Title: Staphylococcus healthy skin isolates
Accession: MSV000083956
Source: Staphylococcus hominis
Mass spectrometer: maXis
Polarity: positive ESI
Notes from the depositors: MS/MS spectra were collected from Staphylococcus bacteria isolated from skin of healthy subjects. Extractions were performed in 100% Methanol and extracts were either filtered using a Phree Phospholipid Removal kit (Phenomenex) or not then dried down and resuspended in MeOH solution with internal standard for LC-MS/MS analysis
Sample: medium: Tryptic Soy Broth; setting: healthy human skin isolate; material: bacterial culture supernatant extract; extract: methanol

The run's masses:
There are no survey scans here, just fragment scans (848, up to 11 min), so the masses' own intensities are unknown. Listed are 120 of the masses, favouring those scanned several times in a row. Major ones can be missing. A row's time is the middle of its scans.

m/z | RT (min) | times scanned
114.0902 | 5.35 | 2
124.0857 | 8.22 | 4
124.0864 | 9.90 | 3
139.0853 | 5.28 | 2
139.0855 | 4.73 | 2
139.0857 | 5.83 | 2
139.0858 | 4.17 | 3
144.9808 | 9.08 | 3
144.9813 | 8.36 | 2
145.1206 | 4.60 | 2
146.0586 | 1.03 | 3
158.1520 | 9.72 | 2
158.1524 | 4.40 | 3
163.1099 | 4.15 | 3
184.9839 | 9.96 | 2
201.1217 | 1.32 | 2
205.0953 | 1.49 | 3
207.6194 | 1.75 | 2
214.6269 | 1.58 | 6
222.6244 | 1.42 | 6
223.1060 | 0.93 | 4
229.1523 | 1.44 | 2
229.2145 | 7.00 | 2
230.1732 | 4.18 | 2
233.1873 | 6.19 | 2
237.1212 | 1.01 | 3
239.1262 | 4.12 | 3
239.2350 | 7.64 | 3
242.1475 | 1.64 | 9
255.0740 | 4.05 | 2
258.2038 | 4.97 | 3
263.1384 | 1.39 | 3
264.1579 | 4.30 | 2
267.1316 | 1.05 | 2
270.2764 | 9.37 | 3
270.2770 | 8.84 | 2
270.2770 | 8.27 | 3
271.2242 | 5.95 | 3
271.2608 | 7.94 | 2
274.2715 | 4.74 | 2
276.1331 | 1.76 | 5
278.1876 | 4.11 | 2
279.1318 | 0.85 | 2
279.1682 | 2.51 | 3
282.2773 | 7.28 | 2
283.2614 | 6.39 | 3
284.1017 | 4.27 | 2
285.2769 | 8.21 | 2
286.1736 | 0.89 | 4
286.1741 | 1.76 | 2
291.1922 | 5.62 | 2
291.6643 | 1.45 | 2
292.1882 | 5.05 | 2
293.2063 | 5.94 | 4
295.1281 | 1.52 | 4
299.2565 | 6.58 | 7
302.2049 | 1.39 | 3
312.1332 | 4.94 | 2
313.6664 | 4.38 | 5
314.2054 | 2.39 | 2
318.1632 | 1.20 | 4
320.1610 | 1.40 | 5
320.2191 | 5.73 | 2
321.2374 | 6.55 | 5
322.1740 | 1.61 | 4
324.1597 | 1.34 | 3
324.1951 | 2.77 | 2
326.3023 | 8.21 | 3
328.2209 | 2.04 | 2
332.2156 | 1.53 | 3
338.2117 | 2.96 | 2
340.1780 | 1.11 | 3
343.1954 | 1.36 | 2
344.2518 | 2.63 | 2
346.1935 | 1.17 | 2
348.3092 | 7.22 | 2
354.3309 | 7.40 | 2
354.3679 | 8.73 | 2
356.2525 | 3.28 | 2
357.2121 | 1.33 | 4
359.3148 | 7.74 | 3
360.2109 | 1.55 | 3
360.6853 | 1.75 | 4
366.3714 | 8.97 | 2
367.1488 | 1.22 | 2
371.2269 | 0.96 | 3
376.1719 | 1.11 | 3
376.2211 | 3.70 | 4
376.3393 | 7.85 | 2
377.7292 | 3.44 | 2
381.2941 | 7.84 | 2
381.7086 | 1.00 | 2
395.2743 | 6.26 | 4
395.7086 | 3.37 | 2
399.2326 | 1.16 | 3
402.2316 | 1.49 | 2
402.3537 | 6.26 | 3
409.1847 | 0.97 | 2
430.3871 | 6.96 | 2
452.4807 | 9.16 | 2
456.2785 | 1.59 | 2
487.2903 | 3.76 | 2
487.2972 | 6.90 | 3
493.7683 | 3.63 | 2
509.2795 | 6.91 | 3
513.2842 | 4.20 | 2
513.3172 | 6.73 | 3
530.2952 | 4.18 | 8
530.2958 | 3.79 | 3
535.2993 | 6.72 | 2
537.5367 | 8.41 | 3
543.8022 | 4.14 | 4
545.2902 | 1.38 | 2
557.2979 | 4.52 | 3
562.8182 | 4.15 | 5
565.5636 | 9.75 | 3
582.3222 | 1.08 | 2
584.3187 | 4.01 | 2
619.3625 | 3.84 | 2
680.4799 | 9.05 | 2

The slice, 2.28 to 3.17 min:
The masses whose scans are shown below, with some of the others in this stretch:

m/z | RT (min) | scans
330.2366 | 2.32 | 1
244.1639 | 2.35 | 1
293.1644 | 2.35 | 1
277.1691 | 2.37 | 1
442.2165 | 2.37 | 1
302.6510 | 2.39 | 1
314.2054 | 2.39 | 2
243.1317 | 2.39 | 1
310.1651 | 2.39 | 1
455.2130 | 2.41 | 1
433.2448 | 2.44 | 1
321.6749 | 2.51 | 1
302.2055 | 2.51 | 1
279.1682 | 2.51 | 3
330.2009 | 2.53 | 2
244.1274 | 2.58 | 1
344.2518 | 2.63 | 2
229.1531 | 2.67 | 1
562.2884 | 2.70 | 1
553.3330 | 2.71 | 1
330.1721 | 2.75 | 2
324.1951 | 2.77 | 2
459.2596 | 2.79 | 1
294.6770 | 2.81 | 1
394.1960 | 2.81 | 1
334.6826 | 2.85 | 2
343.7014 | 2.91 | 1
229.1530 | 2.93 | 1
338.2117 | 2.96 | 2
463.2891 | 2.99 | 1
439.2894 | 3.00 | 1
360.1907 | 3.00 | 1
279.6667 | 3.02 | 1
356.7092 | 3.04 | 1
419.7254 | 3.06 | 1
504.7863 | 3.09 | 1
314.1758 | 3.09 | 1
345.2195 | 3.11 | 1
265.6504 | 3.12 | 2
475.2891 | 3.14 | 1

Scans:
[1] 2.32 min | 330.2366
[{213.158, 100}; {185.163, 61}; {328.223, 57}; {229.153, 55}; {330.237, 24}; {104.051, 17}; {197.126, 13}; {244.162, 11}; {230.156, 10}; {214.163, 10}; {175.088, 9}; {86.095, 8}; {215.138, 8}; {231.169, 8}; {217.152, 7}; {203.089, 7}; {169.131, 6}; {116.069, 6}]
Ion C16H32N3O4+, likely [M+H]+ of C16H31N3O4; structure open. Estimated probability 0.98.
Possible structures for C16H31N3O4 [M+H]+ (probability): Ile-Val-Val, CCC(C)C(N)C(=O)NC(C(=O)NC(C(=O)O)C(C)C)C(C)C, p=0.18; Leu-Val-Val, CC(C)CC(N)C(=O)NC(C(=O)NC(C(=O)O)C(C)C)C(C)C, p=0.04; something else, p=0.78
Peak formulas, by exact mass: 330.237: C16H32N3O4+ (precursor); 231.169: C11H23N2O3+ loss of C5H9NO; 229.153: C11H21N2O3+; 215.138: C10H19N2O3+; 213.158: C11H21N2O2+; 185.163: C10H21N2O+; 116.069: C5H10NO2+; 104.051: C7H6N+; 86.095: C5H12N+

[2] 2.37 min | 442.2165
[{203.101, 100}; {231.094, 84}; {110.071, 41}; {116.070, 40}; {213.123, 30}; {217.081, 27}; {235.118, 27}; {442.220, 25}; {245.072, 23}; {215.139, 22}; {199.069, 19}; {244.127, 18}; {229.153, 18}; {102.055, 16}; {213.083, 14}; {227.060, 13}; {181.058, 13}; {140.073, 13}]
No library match. Formula: undetermined. By mass alone: 116.070 C5H10NO2+, 102.055 C4H8NO2+.

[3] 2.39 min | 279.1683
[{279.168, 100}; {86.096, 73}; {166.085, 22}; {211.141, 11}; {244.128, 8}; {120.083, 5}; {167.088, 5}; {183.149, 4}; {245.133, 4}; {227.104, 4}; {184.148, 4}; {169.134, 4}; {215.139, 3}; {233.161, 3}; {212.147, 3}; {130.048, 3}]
[M+H]+ of C15H22N2O3; a weak lead is H-Leu-Phe-OH, CC(C)CC(N)C(=O)NC(Cc1ccccc1)C(=O)O or something close to it. Estimated probability 0.55. Class: Carboxylic acids and derivatives.
Possible structures for C15H22N2O3 [M+H]+ (probability): H-Leu-Phe-OH, CC(C)CC(N)C(=O)NC(Cc1ccccc1)C(=O)O, p=0.07; H-Ile-Phe, CCC(C)C(N)C(=O)NC(Cc1ccccc1)C(=O)O, p=0.07; something else, p=0.86
Peak formulas, by exact mass: 279.168: C15H23N2O3+ (precursor); 215.139: C10H19N2O3+ loss of C5H4; 211.141: C11H19N2O2+ loss of C4H4O; 183.149: C10H19N2O+ loss of C5H4O2; 169.134: C9H17N2O+; 166.085: C9H12NO2+; 130.048: C5H8NO3+; 86.096: C5H12N+

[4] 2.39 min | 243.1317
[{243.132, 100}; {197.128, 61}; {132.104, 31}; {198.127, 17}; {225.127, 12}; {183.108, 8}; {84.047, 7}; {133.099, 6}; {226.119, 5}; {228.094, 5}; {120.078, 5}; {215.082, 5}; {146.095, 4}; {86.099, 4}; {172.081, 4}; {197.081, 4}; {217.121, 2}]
[M+H]+ of C11H18N2O4; a weak lead is Pyroglutamylleucine, CC(C)CC(NC(=O)C1CCC(=O)N1)C(=O)O or something close to it. Estimated probability 0.51. Class: Carboxylic acids and derivatives.
Possible structures for C11H18N2O4 [M+H]+ (probability): Pyroglutamylleucine, CC(C)CC(NC(=O)C1CCC(=O)N1)C(=O)O, p=0.43; PyroglutamylIsoleucine, CCC(C)C(NC(=O)C1CCC(=O)N1)C(=O)O, p=0.09; something else, p=0.48
Peak formulas, by exact mass: 243.132: C11H19N2O4+ (precursor); 197.128: C10H17N2O2+ loss of CH2O2; 197.081: C10H13O4+ loss of CH6N2; 146.095: C10H12N+; 133.099: C10H13+; 132.104: C6H14NO2+

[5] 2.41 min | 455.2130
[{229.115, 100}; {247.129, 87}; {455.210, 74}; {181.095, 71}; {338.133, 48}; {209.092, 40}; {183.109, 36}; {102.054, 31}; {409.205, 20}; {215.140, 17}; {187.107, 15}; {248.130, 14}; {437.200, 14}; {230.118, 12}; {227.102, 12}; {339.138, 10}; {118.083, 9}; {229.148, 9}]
Composition C20H31N4O8+; not identified further. Estimated probability 0.94.
Peak formulas, by exact mass: 455.210: C20H31N4O8+ (precursor); 437.200: C20H29N4O7+ loss of H2O; 409.205: C19H29N4O6+ loss of CH2O2; 338.133: C15H20N3O6+; 247.129: C10H19N2O5+; 229.115: C5H17N4O6+; 227.102: C10H15N2O4+; 215.140: C10H19N2O3+; 209.092: C10H13N2O3+; 187.107: C8H15N2O3+; 183.109: C4H15N4O4+; 181.095: C9H13N2O2+; 102.054: C4H8NO2+

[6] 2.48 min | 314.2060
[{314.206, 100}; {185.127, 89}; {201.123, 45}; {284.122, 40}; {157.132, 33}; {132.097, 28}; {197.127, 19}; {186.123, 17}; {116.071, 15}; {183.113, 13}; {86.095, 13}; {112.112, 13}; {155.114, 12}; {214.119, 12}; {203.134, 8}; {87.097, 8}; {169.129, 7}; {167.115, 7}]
Composition C15H28N3O4+; not identified further. Estimated probability 0.97. Class: Carboxylic acids and derivatives. This scan alone may not settle the call.
Peak formulas, by exact mass: 314.206: C15H28N3O4+ (precursor); 214.119: C9H16N3O3+; 201.123: C9H17N2O3+; 197.127: C10H17N2O2+; 186.123: C8H16N3O2+; 185.127: C9H17N2O2+; 183.113: C9H15N2O2+; 157.132: C8H17N2O+; 116.071: C5H10NO2+; 112.112: C7H14N+; 86.095: C5H12N+

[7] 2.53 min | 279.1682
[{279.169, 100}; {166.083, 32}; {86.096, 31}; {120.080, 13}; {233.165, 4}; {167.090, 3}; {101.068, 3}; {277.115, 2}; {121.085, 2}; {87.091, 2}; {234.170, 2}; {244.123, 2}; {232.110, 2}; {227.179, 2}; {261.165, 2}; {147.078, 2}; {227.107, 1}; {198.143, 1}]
Ion C15H23N2O3+, likely [M+H]+ of C15H22N2O3; structure open. Estimated probability 0.88. Class: Carboxylic acids and derivatives.
Possible structures for C15H22N2O3 [M+H]+ (probability): H-Leu-Phe-OH, CC(C)CC(N)C(=O)NC(Cc1ccccc1)C(=O)O, p=0.06; H-Ile-Phe, CCC(C)C(N)C(=O)NC(Cc1ccccc1)C(=O)O, p=0.04; 2-(2-aminohexanoylamino)-3-phenylpropanoic acid, CCCCC(N)C(=O)NC(Cc1ccccc1)C(=O)O, p=0.03; something else, p=0.87
Peak formulas, by exact mass: 279.169: C15H23N2O3+ (precursor); 233.165: C14H21N2O+ loss of CH2O2; 147.078: C5H11N2O3+; 120.080: C8H10N+; 87.091: C4H11N2+; 86.096: C5H12N+

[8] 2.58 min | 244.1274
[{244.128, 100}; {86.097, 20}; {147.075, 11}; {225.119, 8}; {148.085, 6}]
Ion formula probably C10H18N3O4+. This scan alone may not settle the call. Estimated probability 0.67.
Peak formulas, by exact mass: 244.128: C10H18N3O4+ (precursor); 148.085: C8H10N3+; 147.075: C5H11N2O3+ loss of C5H7NO; 86.097: C5H12N+

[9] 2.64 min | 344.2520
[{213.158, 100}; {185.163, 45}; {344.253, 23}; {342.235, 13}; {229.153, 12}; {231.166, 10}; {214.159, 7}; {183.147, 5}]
[M+H]+ of C17H33N3O4; a weak lead is Ile-Val-Leu, CCC(C)C(N)C(=O)NC(C(=O)NC(CC(C)C)C(=O)O)C(C)C or something close to it. Estimated probability 0.51. Class: Polypeptides.
Peak formulas, by exact mass: 344.253: C17H34N3O4+ (precursor); 229.153: C11H21N2O3+; 213.158: C11H21N2O2+; 185.163: C10H21N2O+; 183.147: C10H19N2O+

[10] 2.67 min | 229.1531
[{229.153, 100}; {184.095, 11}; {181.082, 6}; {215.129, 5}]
Composition C11H21N2O3+; not identified further. This scan alone may not settle the call.

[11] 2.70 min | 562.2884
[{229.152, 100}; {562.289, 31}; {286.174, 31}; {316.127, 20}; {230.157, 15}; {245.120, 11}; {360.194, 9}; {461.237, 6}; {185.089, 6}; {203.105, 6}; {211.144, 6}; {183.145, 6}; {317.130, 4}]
Ion C24H44N5O8S+, likely [M+H]+ of C24H43N5O8S; structure open. Estimated probability 0.83.
Peak formulas, by exact mass: 562.289: C24H44N5O8S+ (precursor); 245.120: C12H21O3S+; 229.152: C11H21N2O3+; 211.144: C11H19N2O2+

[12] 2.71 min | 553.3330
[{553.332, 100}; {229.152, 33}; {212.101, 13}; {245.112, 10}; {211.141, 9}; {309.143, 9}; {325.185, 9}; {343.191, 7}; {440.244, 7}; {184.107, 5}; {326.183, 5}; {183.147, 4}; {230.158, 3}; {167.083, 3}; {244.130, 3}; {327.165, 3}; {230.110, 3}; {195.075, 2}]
Ion C26H45N6O7+, likely [M+H]+ of C26H44N6O7; structure open. Estimated probability 0.91.
Peak formulas, by exact mass: 553.332: C26H45N6O7+ (precursor); 326.183: C14H24N5O4+; 244.130: C10H18N3O4+; 229.152: C11H21N2O3+; 211.141: C6H19N4O4+; 184.107: C8H14N3O2+; 167.083: C8H11N2O2+

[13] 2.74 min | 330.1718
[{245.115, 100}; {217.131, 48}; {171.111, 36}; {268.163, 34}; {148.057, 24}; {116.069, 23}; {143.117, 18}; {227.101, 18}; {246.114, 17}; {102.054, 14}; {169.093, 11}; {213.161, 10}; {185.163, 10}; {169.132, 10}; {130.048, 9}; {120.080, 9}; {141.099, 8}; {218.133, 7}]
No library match. Formula: undetermined. By mass alone: 116.069 C5H10NO2+, 102.054 C4H8NO2+.

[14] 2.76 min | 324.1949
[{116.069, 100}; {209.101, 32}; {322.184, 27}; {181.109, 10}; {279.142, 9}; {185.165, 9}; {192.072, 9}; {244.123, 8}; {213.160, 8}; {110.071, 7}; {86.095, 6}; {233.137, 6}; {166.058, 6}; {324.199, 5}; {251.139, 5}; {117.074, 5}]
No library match. Formula: undetermined. By mass alone: 116.069 C5H10NO2+, 86.095 C5H12N+.

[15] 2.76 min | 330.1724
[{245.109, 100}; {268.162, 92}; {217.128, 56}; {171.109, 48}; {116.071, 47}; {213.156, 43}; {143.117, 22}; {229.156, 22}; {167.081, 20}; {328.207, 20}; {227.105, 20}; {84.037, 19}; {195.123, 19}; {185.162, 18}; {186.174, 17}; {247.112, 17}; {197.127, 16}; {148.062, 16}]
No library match. Formula: undetermined. By mass alone: 116.071 C5H10NO2+.

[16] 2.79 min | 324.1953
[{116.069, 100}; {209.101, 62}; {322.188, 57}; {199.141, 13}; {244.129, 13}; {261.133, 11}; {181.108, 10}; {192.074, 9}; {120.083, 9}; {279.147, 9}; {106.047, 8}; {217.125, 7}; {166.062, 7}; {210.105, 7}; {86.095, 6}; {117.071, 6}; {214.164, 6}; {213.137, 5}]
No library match. Formula: undetermined. By mass alone: 116.069 C5H10NO2+, 86.095 C5H12N+.

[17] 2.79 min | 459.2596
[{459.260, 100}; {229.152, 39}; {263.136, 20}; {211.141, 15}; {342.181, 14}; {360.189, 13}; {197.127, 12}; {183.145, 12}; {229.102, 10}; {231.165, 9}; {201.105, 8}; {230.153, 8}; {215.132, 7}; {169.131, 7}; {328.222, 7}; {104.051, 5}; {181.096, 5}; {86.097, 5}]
Ion C24H35N4O5+, likely [M+H]+ of C24H34N4O5; structure open. This scan alone may not settle the call. Estimated probability 0.73.
Peak formulas, by exact mass: 459.260: C24H35N4O5+ (precursor); 360.189: C19H26N3O4+ loss of C5H9NO; 342.181: C19H24N3O3+; 328.222: C16H30N3O4+; 229.152: C11H21N2O3+; 229.102: C18H13+; 211.141: C6H19N4O4+; 197.127: C10H17N2O2+; 181.096: C9H13N2O2+; 86.097: C5H12N+

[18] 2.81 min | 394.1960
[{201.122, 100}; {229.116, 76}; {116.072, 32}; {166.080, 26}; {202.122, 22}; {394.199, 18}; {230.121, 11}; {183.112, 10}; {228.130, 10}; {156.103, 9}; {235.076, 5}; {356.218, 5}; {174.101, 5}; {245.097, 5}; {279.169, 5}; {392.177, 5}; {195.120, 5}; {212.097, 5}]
Ion C19H28N3O6+, likely [M+H]+ of C19H27N3O6; structure open. Estimated probability 0.95.
Possible structures for C19H27N3O6 [M+H]+ (probability): Asp-Ile-Phe, CCC(C)C(NC(=O)C(N)CC(=O)O)C(=O)NC(Cc1ccccc1)C(=O)O, p=0.06; Asp-Leu-Phe, CC(C)CC(NC(=O)C(N)CC(=O)O)C(=O)NC(Cc1ccccc1)C(=O)O, p=0.04; something else, p=0.90
Peak formulas, by exact mass: 394.199: C19H28N3O6+ (precursor); 279.169: C15H23N2O3+; 245.097: C18H13O+; 235.076: C16H11O2+; 229.116: C10H17N2O4+; 202.122: C13H16NO+; 201.122: C9H17N2O3+; 183.112: C9H15N2O2+; 174.101: C10H12N3+; 166.080: C4H12N3O4+; 156.103: C8H14NO2+; 116.072: C5H10NO2+

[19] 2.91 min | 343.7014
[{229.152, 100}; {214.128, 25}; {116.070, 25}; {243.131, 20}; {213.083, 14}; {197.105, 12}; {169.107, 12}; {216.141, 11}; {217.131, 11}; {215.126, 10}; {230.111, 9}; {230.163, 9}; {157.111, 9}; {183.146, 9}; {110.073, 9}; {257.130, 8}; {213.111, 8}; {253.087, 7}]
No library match. Formula: undetermined. By mass alone: 116.070 C5H10NO2+.

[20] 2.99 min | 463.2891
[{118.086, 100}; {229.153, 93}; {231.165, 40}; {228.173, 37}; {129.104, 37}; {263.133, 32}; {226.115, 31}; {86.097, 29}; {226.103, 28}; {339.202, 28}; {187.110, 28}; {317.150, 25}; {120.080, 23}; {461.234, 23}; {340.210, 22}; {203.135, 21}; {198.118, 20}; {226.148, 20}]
Ion formula probably C22H40N4NaO5+. Another ion of the same compound would help confirm this. Estimated probability 0.65.
Peak formulas, by exact mass: 317.150: C15H22N2NaO4+; 226.115: C8H17N3NaO3+; 226.103: C9H17NNaO4+; 129.104: C6H13N2O+; 118.086: C5H12NO2+; 86.097: C5H12N+

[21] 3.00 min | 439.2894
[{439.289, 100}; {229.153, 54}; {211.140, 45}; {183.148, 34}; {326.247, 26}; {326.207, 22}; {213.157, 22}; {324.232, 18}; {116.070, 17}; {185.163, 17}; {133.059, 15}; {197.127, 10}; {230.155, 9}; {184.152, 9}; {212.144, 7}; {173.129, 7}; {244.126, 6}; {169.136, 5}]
Ion C22H39N4O5+, likely [M+H]+ of C22H38N4O5; structure open. Estimated probability 0.93. Class: Polypeptides.
Possible structures for C22H38N4O5 [M+H]+ (probability): CCC(C)C(N)C(=O)N1CCCC1C(=O)NC(CC(C)C)C(=O)N1CCCC1C(=O)O (in silico), p=0.07; CC(C)CC(N)C(=O)N1CCCC1C(=O)NC(CC(C)C)C(=O)N1CCCC1C(=O)O (in silico), p=0.06; CCC(C)C(NC(=O)C1CCCN1C(=O)C(N)CC(C)C)C(=O)N1CCCC1C(=O)O (in silico), p=0.04; something else, p=0.83
Peak formulas, by exact mass: 439.289: C22H39N4O5+ (precursor); 326.207: C16H28N3O4+; 244.126: C10H18N3O4+; 229.153: C11H21N2O3+; 213.157: C11H21N2O2+; 211.140: C6H19N4O4+; 197.127: C10H17N2O2+; 185.163: C10H21N2O+; 183.148: C10H19N2O+; 173.129: C8H17N2O2+; 133.059: C4H9N2O3+; 116.070: C5H10NO2+

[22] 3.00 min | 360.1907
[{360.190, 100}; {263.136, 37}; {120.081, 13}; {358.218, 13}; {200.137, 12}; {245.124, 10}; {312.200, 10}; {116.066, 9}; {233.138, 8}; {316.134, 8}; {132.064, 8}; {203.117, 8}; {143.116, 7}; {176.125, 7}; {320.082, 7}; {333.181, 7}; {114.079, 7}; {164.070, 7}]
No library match. Formula: undetermined. Precursor loses HCN to 333.181. By mass alone: 132.064 C5H10NO3+.

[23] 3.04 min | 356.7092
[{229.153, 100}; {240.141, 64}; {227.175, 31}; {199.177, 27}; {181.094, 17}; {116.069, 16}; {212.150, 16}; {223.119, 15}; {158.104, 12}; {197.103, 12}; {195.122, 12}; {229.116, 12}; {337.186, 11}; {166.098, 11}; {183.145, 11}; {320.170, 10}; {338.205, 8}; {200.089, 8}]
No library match. Formula: undetermined. By mass alone: 116.069 C5H10NO2+.

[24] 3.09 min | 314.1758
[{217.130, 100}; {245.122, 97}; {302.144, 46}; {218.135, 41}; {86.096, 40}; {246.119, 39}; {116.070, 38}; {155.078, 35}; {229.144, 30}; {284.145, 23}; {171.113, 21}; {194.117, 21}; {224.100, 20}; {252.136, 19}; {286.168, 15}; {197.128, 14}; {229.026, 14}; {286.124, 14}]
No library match. Formula: undetermined. By mass alone: 116.070 C5H10NO2+, 86.096 C5H12N+.

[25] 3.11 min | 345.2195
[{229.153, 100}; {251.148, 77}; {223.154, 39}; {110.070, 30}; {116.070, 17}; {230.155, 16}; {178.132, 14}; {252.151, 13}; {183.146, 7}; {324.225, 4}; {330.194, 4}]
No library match. Tentative formulas, best first: C17H33N2O3S+, score 0.13. By mass alone: 116.070 C5H10NO2+.

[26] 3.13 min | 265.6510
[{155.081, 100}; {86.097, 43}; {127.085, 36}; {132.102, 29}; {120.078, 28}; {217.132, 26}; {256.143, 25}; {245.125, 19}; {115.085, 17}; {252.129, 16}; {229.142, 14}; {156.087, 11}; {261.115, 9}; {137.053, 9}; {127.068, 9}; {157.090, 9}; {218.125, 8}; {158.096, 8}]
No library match. Formula: undetermined.

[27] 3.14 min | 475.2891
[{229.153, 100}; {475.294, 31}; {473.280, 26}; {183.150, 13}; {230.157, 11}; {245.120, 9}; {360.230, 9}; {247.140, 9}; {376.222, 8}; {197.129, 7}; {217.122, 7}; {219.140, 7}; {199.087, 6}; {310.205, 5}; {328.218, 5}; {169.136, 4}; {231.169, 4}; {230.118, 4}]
Ion formula probably C23H40N4NaO5+. Another ion of the same compound would help confirm this. Estimated probability 0.71.
Peak formulas, by exact mass: 475.294: C23H40N4NaO5+ (precursor); 360.230: C20H30N3O3+; 328.218: C14H31N3NaO4+; 245.120: C7H18N4NaO4+; 230.118: C14H16NO2+; 217.122: C14H17O2+; 199.087: C12H11N2O+; 183.150: C10H19N2O+

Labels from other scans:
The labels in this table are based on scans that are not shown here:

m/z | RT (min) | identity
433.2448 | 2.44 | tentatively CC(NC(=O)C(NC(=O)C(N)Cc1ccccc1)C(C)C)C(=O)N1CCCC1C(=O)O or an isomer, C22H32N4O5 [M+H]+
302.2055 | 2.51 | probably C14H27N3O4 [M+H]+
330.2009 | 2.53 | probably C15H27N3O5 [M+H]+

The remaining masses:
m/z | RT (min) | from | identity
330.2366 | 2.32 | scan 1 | probably C16H31N3O4 [M+H]+
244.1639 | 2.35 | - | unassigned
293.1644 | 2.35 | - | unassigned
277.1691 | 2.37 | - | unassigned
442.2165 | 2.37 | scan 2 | unassigned
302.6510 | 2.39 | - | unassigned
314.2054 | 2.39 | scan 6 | probably C15H28N3O4+
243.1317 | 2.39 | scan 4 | tentatively Pyroglutamylleucine or an isomer, C11H18N2O4 [M+H]+
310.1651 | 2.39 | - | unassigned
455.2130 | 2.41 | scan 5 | C20H31N4O8+
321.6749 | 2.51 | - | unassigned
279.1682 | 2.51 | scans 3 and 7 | tentatively H-Leu-Phe-OH or an isomer, C15H22N2O3 [M+H]+
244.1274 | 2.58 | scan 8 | tentatively C10H18N3O4+
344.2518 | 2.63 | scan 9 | tentatively Ile-Val-Leu or an isomer, C17H33N3O4 [M+H]+
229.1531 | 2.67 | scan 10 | probably C11H21N2O3+
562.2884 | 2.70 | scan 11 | probably C24H43N5O8S [M+H]+
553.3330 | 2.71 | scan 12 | probably C26H44N6O7 [M+H]+
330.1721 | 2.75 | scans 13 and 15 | unassigned
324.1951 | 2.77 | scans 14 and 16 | unassigned
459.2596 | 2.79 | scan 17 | probably C24H34N4O5 [M+H]+
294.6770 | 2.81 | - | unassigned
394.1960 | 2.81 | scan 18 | probably C19H27N3O6 [M+H]+
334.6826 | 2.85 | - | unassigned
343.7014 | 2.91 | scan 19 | unassigned
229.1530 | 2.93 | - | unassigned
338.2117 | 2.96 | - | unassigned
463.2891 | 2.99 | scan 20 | tentatively C22H40N4NaO5+
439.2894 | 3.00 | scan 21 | probably C22H38N4O5 [M+H]+
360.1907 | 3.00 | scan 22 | unassigned
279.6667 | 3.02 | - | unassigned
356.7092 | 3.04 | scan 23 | unassigned
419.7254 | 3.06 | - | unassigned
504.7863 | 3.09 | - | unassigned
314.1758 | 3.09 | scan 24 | unassigned
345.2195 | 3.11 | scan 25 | unassigned
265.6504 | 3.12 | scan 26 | unassigned
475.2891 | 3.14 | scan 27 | tentatively C23H40N4NaO5+